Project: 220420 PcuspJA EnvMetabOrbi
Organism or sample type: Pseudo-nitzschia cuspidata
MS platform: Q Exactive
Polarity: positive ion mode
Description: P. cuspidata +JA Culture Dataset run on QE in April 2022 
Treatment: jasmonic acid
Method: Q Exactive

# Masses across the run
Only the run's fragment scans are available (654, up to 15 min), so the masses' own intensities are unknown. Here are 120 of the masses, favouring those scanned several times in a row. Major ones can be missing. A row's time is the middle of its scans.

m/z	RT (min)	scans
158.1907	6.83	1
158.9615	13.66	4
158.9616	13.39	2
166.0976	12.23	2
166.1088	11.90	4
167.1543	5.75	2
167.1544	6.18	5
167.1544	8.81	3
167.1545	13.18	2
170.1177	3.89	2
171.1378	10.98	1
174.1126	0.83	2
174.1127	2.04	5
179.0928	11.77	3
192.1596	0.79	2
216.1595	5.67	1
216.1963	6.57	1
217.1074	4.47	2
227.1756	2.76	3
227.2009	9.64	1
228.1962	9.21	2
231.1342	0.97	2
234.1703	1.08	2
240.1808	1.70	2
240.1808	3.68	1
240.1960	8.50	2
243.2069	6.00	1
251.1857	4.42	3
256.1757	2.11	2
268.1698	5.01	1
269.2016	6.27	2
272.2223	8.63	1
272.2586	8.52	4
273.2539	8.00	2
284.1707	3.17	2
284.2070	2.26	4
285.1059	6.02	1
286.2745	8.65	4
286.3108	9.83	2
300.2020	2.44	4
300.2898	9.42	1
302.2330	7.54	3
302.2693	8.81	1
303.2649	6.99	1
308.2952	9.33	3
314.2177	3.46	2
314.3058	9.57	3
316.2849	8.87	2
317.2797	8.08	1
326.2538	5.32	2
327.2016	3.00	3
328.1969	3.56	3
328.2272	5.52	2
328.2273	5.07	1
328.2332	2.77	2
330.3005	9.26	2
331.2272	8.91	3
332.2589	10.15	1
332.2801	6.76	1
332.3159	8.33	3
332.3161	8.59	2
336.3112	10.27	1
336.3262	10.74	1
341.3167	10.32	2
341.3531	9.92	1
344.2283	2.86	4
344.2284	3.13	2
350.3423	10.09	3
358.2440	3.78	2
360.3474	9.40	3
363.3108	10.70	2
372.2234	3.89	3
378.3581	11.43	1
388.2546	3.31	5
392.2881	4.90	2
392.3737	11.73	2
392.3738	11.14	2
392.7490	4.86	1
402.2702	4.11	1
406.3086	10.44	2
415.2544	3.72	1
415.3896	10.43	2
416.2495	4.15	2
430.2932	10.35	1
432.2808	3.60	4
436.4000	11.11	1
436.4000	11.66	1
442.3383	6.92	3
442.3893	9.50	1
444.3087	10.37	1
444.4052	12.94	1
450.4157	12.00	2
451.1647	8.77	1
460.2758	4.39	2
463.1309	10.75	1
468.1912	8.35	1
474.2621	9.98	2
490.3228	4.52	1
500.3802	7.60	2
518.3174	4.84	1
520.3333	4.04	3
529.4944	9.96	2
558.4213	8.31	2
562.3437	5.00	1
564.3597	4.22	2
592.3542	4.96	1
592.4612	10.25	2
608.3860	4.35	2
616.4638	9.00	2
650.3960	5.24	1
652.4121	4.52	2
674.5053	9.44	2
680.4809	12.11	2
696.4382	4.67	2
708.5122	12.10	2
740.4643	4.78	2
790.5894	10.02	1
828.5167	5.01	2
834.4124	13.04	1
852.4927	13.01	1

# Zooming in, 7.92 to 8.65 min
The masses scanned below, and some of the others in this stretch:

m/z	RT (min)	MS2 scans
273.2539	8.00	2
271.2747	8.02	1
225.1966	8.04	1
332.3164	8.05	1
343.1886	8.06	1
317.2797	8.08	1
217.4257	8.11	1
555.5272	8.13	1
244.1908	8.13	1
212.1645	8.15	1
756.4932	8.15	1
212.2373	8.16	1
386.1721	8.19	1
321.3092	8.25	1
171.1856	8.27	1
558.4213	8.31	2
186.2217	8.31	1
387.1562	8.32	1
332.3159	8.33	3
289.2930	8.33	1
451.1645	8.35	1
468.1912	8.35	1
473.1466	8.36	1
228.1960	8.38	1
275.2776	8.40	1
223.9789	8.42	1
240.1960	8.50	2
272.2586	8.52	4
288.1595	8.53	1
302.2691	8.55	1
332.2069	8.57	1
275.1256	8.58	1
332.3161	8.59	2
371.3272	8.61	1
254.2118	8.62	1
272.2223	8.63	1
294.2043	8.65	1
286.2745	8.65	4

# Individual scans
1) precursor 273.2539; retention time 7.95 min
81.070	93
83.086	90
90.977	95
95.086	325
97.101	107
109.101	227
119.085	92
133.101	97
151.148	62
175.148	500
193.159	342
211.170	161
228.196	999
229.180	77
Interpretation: Losses from the precursor: C2H7N to 228.196. Fragments with one fitting formula: 151.148 C11H19+, 109.101 C8H13+, 97.101 C7H13+, 95.086 C7H11+, 83.086 C6H11+, 81.070 C6H9+. Ranked ion formulas (unconfirmed): C15H33N2O2+ 0.16. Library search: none.

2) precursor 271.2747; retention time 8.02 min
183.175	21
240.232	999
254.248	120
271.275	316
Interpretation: Tentatively N-[3-(methylamino)propyl]dodecanamide, CCCCCCCCCCCC(=O)NCCCNC or a related isomer (C16H34N2O, [M+H]+).
Assigned peaks:
  271.275: C16H35N2O+ (precursor)
  254.248: C16H32NO+ (loss of NH3)
  240.232: C15H30NO+ (loss of CH5N)

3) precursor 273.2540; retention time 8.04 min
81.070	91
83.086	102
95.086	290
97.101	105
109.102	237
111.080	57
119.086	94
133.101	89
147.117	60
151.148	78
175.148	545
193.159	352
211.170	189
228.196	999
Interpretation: Losses from the precursor: C2H7N to 228.196. Fragments with one fitting formula: 151.148 C11H19+, 109.102 C8H13+, 97.101 C7H13+, 95.086 C7H11+, 83.086 C6H11+, 81.070 C6H9+. Ranked ion formulas (unconfirmed): C15H33N2O2+ 0.15. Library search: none.

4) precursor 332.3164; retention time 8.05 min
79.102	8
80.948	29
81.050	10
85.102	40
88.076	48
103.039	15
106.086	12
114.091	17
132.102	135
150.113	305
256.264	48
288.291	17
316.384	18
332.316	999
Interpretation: Likely tris(2-hydroxyethyl)-tridecylazanium, CCCCCCCCCCCCC[N+](CCO)(CCO)CCO or a close isomer (C19H42NO3, [M]+). Class: Organonitrogen compounds.
Assigned peaks:
  332.316: C19H42NO3+ (precursor)
  288.291: C17H38NO2+ (loss of C2H4O)
  256.264: C16H34NO+ (loss of C3H8O2)
  150.113: C6H16NO3+ (loss of C13H26)
  132.102: C6H14NO2+
  114.091: C6H12NO+
  103.039: C4H7O3+
  88.076: C4H10NO+
  85.102: C6H13+

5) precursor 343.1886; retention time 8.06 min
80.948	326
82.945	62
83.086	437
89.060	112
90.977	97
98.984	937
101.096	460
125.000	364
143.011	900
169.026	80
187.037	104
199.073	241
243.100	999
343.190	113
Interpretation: Tentatively bis(2-butoxyethyl) 2-hydroxyethyl phosphate, CCCCOCCOP(=O)(OCCO)OCCOCCCC (C14H31O7P, [M+H]+). Class: Organic phosphoric acids and derivatives.
Assigned peaks:
  343.190: C14H32O7P+ (precursor)
  243.100: C8H20O6P+ (loss of C6H12O)
  199.073: C6H16O5P+ (loss of C8H16O2)
  187.037: C4H12O6P+ (loss of C10H20O)
  169.026: C4H10O5P+ (loss of C10H22O2)
  143.011: C2H8O5P+
  125.000: C2H6O4P+
  101.096: C6H13O+
  98.984: H4O4P+
  89.060: C4H9O2+
  83.086: C6H11+
Candidates for C14H31O7P [M+H]+, with the chance of each:
  bis(2-butoxyethyl) 2-hydroxyethyl phosphate, CCCCOCCOP(=O)(OCCO)OCCOCCCC, p=0.63
  CCCCOCCOCCOP(=O)(O)OCCOCCCC (in silico), p=0.05
  other, p=0.32

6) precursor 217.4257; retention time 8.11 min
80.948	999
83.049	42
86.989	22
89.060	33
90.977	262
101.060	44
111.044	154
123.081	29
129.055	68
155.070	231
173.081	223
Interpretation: No confident formula. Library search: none.

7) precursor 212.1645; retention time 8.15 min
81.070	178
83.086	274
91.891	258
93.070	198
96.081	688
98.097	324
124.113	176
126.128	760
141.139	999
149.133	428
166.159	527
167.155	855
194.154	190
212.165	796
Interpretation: Ion formula C12H22NO2+; adduct and structure open.
Assigned peaks:
  212.165: C12H22NO2+ (precursor)
  194.154: C12H20NO+ (loss of H2O)
  166.159: C11H20N+ (loss of CH2O2)
  149.133: C11H17+ (loss of CH5NO2)
  126.128: C8H16N+ (loss of C4H6O2)
  124.113: C8H14N+ (loss of C4H8O2)
  98.097: C6H12N+ (loss of C6H10O2)
  96.081: C6H10N+ (loss of C6H12O2)
  93.070: C7H9+ (loss of C5H13NO2)
  83.086: C6H11+ (loss of C6H11NO2)
  81.070: C6H9+ (loss of C6H13NO2)

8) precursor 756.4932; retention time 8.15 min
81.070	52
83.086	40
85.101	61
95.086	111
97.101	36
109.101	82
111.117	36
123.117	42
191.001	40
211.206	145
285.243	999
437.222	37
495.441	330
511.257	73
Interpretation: Fragments are those of a sulfoquinovosyldiacylglycerol. Mass fits SQDG 14:0_14:0, C37H70O12S, as [M+NH4]+. The spectrum gives chain length, not branching or attachment site.
Assigned peaks:
  511.257: C23H43O10S+
  495.441: C31H59O4+
  285.243: C17H33O3+
  211.206: C14H27O+
  123.117: C9H15+
  109.101: C8H13+
  95.086: C7H11+
  85.101: C6H13+
  81.070: C6H9+

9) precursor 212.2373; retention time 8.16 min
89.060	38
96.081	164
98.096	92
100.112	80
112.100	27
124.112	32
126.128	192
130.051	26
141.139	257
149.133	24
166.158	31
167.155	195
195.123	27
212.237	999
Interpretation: Ion formula C14H30N+; adduct and structure open.

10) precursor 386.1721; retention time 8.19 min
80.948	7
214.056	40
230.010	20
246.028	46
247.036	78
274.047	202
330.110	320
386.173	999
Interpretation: Ion formula probably C21H28N3S2+.
Assigned peaks:
  386.173: C21H28N3S2+ (precursor)
  330.110: C17H20N3S2+ (loss of C4H8)
  274.047: C13H12N3S2+ (loss of C8H16)
  247.036: C12H11N2S2+ (loss of C9H17N)
  246.028: C12H10N2S2+•
  230.010: C12H8NS2+ (loss of C9H20N2)
  214.056: C12H10N2S+•

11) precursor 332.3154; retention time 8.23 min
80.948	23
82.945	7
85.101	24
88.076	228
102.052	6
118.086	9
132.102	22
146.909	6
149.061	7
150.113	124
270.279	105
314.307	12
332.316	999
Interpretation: Ion C19H42NO3+, likely [M+H]+ of C19H41NO3; structure open. Class: Organonitrogen compounds.
Assigned peaks:
  332.316: C19H42NO3+ (precursor)
  314.307: C19H40NO2+ (loss of H2O)
  270.279: C17H36NO+ (loss of C2H6O2)
  150.113: C6H16NO3+ (loss of C13H26)
  132.102: C6H14NO2+
  88.076: C4H10NO+
  85.101: C6H13+
Candidates, with the chance of each:
  CCCCCCCCCCCCCN(CCO)CCOCCO as [M+H]+ (in silico), p=0.19
  tris(2-hydroxyethyl)-tridecylazanium, CCCCCCCCCCCCC[N+](CCO)(CCO)CCO as [M]+, p=0.08
  other, p=0.73

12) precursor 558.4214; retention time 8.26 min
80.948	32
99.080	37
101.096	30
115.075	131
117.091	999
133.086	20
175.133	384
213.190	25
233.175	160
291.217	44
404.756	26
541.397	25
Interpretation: Tentatively PPG (9), CC(O)COC(C)COC(C)COC(C)COC(C)COC(C)COC(C)COC(C)COC(C)CO (C27H56O10, [M+NH4]+). Class: Organooxygen compounds.
Assigned peaks:
  291.217: C15H31O5+
  233.175: C12H25O4+
  175.133: C9H19O3+
  117.091: C6H13O2+
  115.075: C6H11O2+
Candidates for C27H56O10 [M+NH4]+, with the chance of each:
  PPG (9), CC(O)COC(C)COC(C)COC(C)COC(C)COC(C)COC(C)COC(C)COC(C)CO, p=0.67
  other, p=0.33

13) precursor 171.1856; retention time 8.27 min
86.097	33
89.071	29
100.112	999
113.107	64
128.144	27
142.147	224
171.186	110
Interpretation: Ion C10H23N2+, likely [M+H]+ of C10H22N2; structure open.
Assigned peaks:
  171.186: C10H23N2+ (precursor)
  113.107: C6H13N2+ (loss of C4H10)
  100.112: C6H14N+ (loss of C4H9N)
Candidates for C10H22N2 [M+H]+, with the chance of each:
  N,N,N',N'-tetraethylethene-1,2-diamine, CCN(C=CN(CC)CC)CC, p=0.17
  other, p=0.83

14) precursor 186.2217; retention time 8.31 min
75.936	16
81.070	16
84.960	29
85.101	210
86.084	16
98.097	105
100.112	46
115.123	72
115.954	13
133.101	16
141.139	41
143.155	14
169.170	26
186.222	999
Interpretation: Ion formula C12H28N+; adduct and structure open.

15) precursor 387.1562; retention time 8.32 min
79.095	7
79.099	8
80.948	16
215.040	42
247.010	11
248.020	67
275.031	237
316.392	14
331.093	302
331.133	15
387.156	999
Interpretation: Ion formula probably C21H27N2OS2+.
Assigned peaks:
  387.156: C21H27N2OS2+ (precursor)
  331.093: C17H19N2OS2+ (loss of C4H8)
  275.031: C13H11N2OS2+ (loss of C8H16)
  248.020: C12H10NOS2+ (loss of C9H17N)
  215.040: C12H9NOS+•

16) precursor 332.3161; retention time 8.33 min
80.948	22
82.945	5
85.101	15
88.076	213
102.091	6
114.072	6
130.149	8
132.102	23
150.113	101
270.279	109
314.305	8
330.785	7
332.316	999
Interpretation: Ion formula C19H42NO3+; adduct and structure open. Class: Organonitrogen compounds.
Assigned peaks:
  332.316: C19H42NO3+ (precursor)
  270.279: C17H36NO+ (loss of C2H6O2)
  150.113: C6H16NO3+ (loss of C13H26)
  132.102: C6H14NO2+
  88.076: C4H10NO+
  85.101: C6H13+

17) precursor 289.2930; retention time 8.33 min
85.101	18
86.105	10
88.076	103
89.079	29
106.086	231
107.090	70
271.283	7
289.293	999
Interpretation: Fragments with one fitting formula: 88.076 C4H10NO+, 85.101 C6H13+. No confident formula. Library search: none.

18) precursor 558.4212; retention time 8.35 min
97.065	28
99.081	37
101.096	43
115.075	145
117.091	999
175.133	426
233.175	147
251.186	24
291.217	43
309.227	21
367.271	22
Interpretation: Tentatively PPG (9), CC(O)COC(C)COC(C)COC(C)COC(C)COC(C)COC(C)COC(C)COC(C)CO (C27H56O10, [M+NH4]+). Class: Organooxygen compounds.
Assigned peaks:
  291.217: C15H31O5+
  233.175: C12H25O4+
  175.133: C9H19O3+
  117.091: C6H13O2+
  115.075: C6H11O2+
  101.096: C6H13O+
Candidates for C27H56O10 [M+NH4]+, with the chance of each:
  PPG (9), CC(O)COC(C)COC(C)COC(C)COC(C)COC(C)COC(C)COC(C)COC(C)CO, p=0.67
  other, p=0.33

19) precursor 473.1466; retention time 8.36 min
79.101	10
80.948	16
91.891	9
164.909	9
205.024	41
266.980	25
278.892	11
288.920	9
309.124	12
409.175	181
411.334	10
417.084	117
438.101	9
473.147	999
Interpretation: Losses from the precursor: C4H8 to 417.084. Ranked ion formulas (unconfirmed): C19H32NaO8P2+ 0.14. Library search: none.

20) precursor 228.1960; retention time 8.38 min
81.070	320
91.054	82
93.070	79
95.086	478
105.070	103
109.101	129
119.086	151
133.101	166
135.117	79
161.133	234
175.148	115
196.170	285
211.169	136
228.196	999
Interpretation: Ion formula C13H26NO2+; adduct and structure open.
Assigned peaks:
  228.196: C13H26NO2+ (precursor)
  211.169: C13H23O2+ (loss of NH3)
  196.170: C12H22NO+ (loss of CH4O)
  175.148: C13H19+ (loss of 2 H2O + NH3)
  161.133: C12H17+
  135.117: C10H15+
  133.101: C10H13+
  119.086: C9H11+
  109.101: C8H13+ (loss of C5H13NO2)
  105.070: C8H9+
  95.086: C7H11+ (loss of C6H15NO2)
  93.070: C7H9+
  91.054: C7H7+
  81.070: C6H9+ (loss of C7H17NO2)

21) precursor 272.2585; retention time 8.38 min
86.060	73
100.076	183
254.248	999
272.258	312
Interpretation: Ion C16H34NO2+, likely [M+H]+ of C16H33NO2; structure open.
Assigned peaks:
  272.258: C16H34NO2+ (precursor)
  254.248: C16H32NO+ (loss of H2O)
  100.076: C5H10NO+ (loss of C11H24O)
  86.060: C4H8NO+ (loss of C12H26O)
Candidates for C16H33NO2 [M+H]+, with the chance of each:
  CCCCCCCCCCCCN1CCOC(O)C1 (in silico), p=0.11
  other, p=0.89

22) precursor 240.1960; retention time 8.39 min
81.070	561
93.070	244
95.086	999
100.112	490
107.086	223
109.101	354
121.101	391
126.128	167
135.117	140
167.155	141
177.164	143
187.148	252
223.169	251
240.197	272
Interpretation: Ion formula C14H26NO2+; adduct and structure open.
Assigned peaks:
  240.197: C14H26NO2+ (precursor)
  223.169: C14H23O2+ (loss of NH3)
  187.148: C14H19+ (loss of 2 H2O + NH3)
  177.164: C13H21+ (loss of CH5NO2)
  135.117: C10H15+ (loss of C4H11NO2)
  121.101: C9H13+ (loss of C5H13NO2)
  109.101: C8H13+ (loss of C6H13NO2)
  107.086: C8H11+ (loss of C6H15NO2)
  95.086: C7H11+ (loss of C7H15NO2)
  93.070: C7H9+ (loss of C7H17NO2)
  81.070: C6H9+ (loss of C8H17NO2)

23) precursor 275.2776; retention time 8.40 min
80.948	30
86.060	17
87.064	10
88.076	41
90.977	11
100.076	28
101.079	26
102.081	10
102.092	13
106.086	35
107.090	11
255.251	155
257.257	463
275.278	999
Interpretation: No confident formula. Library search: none.

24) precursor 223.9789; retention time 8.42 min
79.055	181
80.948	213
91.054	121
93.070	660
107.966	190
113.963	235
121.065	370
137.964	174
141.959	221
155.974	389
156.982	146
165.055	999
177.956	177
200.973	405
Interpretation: Likely inorganic or metal-containing ion.

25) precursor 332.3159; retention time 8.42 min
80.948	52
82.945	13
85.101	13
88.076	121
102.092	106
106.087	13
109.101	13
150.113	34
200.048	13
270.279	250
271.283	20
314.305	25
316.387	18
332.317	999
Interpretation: Ion formula probably C19H42NO3+.
Assigned peaks:
  332.317: C19H42NO3+ (precursor)
  314.305: C19H40NO2+ (loss of H2O)
  270.279: C17H36NO+ (loss of C2H6O2)
  150.113: C6H16NO3+ (loss of C13H26)
  109.101: C8H13+
  106.087: C4H12NO2+
  102.092: C5H12NO+
  88.076: C4H10NO+
  85.101: C6H13+

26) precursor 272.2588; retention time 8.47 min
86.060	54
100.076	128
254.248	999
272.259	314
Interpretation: Ion C16H34NO2+, likely [M+H]+ of C16H33NO2; structure open.
Assigned peaks:
  272.259: C16H34NO2+ (precursor)
  254.248: C16H32NO+ (loss of H2O)
  100.076: C5H10NO+ (loss of C11H24O)
  86.060: C4H8NO+ (loss of C12H26O)
Candidates for C16H33NO2 [M+H]+, with the chance of each:
  CCCCCCCCCCCCN1CCOC(O)C1 (in silico), p=0.11
  other, p=0.89

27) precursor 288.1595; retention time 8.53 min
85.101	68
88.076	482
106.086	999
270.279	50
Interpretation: Ion formula C17H22NO3+; adduct and structure open.
Assigned peaks:
  106.086: C4H12NO2+ (loss of C13H10O)
  88.076: C4H10NO+
  85.101: C6H13+

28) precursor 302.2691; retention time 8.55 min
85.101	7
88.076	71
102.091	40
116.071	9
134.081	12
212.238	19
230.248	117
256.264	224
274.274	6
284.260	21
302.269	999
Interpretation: Ion C17H36NO3+, likely [M+H]+ of C17H35NO3; structure open. Class: Carboxylic acids and derivatives.
Assigned peaks:
  302.269: C17H36NO3+ (precursor)
  256.264: C16H34NO+ (loss of CH2O2)
  230.248: C14H32NO+ (loss of C3H4O2)
  212.238: C14H30N+ (loss of C3H6O3)
  134.081: C5H12NO3+ (loss of C12H24)
  102.091: C5H12NO+
  88.076: C4H10NO+
Candidates for C17H35NO3 [M+H]+, with the chance of each:
  2-[dodecyl(2-hydroxyethyl)amino]propanoic acid, CCCCCCCCCCCCN(CCO)C(C)C(=O)O, p=0.28
  other, p=0.72

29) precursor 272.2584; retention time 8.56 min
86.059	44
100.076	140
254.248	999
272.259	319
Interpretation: Ion C16H34NO2+, likely [M+H]+ of C16H33NO2; structure open.
Assigned peaks:
  272.259: C16H34NO2+ (precursor)
  254.248: C16H32NO+ (loss of H2O)
  100.076: C5H10NO+ (loss of C11H24O)
  86.059: C4H8NO+ (loss of C12H26O)
Candidates for C16H33NO2 [M+H]+, with the chance of each:
  CCCCCCCCCCCCN1CCOC(O)C1 (in silico), p=0.11
  other, p=0.89

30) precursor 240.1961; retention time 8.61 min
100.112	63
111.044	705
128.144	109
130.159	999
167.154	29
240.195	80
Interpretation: Ion C14H26NO2+, likely [M+H]+ of C14H25NO2; structure open.
Assigned peaks:
  240.195: C14H26NO2+ (precursor)
  130.159: C8H20N+ (loss of C6H6O2)
  128.144: C8H18N+ (loss of C6H8O2)
  111.044: C6H7O2+ (loss of C8H19N)
  100.112: C6H14N+ (loss of C8H12O2)
Candidates for C14H25NO2 [M+H]+, with the chance of each:
  [5-[(octylamino)methyl]furan-2-yl]methanol, CCCCCCCCNCc1ccc(CO)o1, p=0.45
  [5-[(dibutylamino)methyl]furan-2-yl]methanol, CCCCN(CCCC)Cc1ccc(CO)o1, p=0.24
  [5-[[bis(2-methylpropyl)amino]methyl]furan-2-yl]methanol, CC(C)CN(Cc1ccc(CO)o1)CC(C)C, p=0.04
  other, p=0.27

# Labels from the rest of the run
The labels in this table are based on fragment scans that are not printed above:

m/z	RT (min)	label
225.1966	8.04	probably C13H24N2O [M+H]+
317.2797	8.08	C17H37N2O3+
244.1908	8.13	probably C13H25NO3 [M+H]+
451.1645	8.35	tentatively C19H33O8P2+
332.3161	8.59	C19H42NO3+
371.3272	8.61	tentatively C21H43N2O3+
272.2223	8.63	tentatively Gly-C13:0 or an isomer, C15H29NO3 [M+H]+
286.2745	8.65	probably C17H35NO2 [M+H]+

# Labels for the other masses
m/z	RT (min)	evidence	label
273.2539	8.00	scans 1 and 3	unknown
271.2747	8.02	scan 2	tentatively N-[3-(methylamino)propyl]dodecanamide or an isomer, C16H34N2O [M+H]+, usually a lab contaminant
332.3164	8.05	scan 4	likely tris(2-hydroxyethyl)-tridecylazanium or an isomer, C19H42NO3 [M]+, usually a lab contaminant
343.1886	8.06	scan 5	tentatively bis(2-butoxyethyl) 2-hydroxyethyl phosphate, C14H31O7P [M+H]+, usually a lab contaminant
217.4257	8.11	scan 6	unknown
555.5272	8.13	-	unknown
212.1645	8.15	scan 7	C12H22NO2+
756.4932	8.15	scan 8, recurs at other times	SQDG 14:0_14:0, C37H70O12S [M+NH4]+ (perhaps background, or a peak's tail)
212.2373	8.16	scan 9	probably C14H30N+
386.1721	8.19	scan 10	tentatively C21H28N3S2+
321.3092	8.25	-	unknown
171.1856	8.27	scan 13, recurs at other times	probably C10H22N2 [M+H]+ (perhaps background, or a peak's tail)
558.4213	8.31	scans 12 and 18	tentatively PPG (9), C27H56O10 [M+NH4]+, usually a lab contaminant
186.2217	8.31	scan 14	probably C12H28N+
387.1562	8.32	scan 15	tentatively C21H27N2OS2+
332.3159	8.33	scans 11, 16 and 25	probably C19H41NO3 [M+H]+
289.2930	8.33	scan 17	unknown
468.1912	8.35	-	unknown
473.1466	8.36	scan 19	unknown
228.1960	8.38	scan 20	C13H26NO2+
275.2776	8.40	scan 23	unknown
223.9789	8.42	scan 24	probably an inorganic or metal-containing ion
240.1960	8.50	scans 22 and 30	probably C14H25NO2 [M+H]+
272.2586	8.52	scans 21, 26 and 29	probably C16H33NO2 [M+H]+
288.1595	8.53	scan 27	C17H22NO3+
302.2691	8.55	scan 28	probably C17H35NO3 [M+H]+
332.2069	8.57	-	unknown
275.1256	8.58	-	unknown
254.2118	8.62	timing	probably [M+H-H2O]+ of the molecule that gives 272.2223 (tentatively Gly-C13:0 or an isomer)
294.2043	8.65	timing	probably [M+Na]+ of the molecule that gives 272.2223 (tentatively Gly-C13:0 or an isomer)

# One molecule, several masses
- At 8.63 min, 3 masses probably come from one molecule, tentatively Gly-C13:0 or an isomer (C15H29NO3): 272.2223 [M+H]+, 294.2043 [M+Na]+ and 254.2118 [M+H-H2O]+.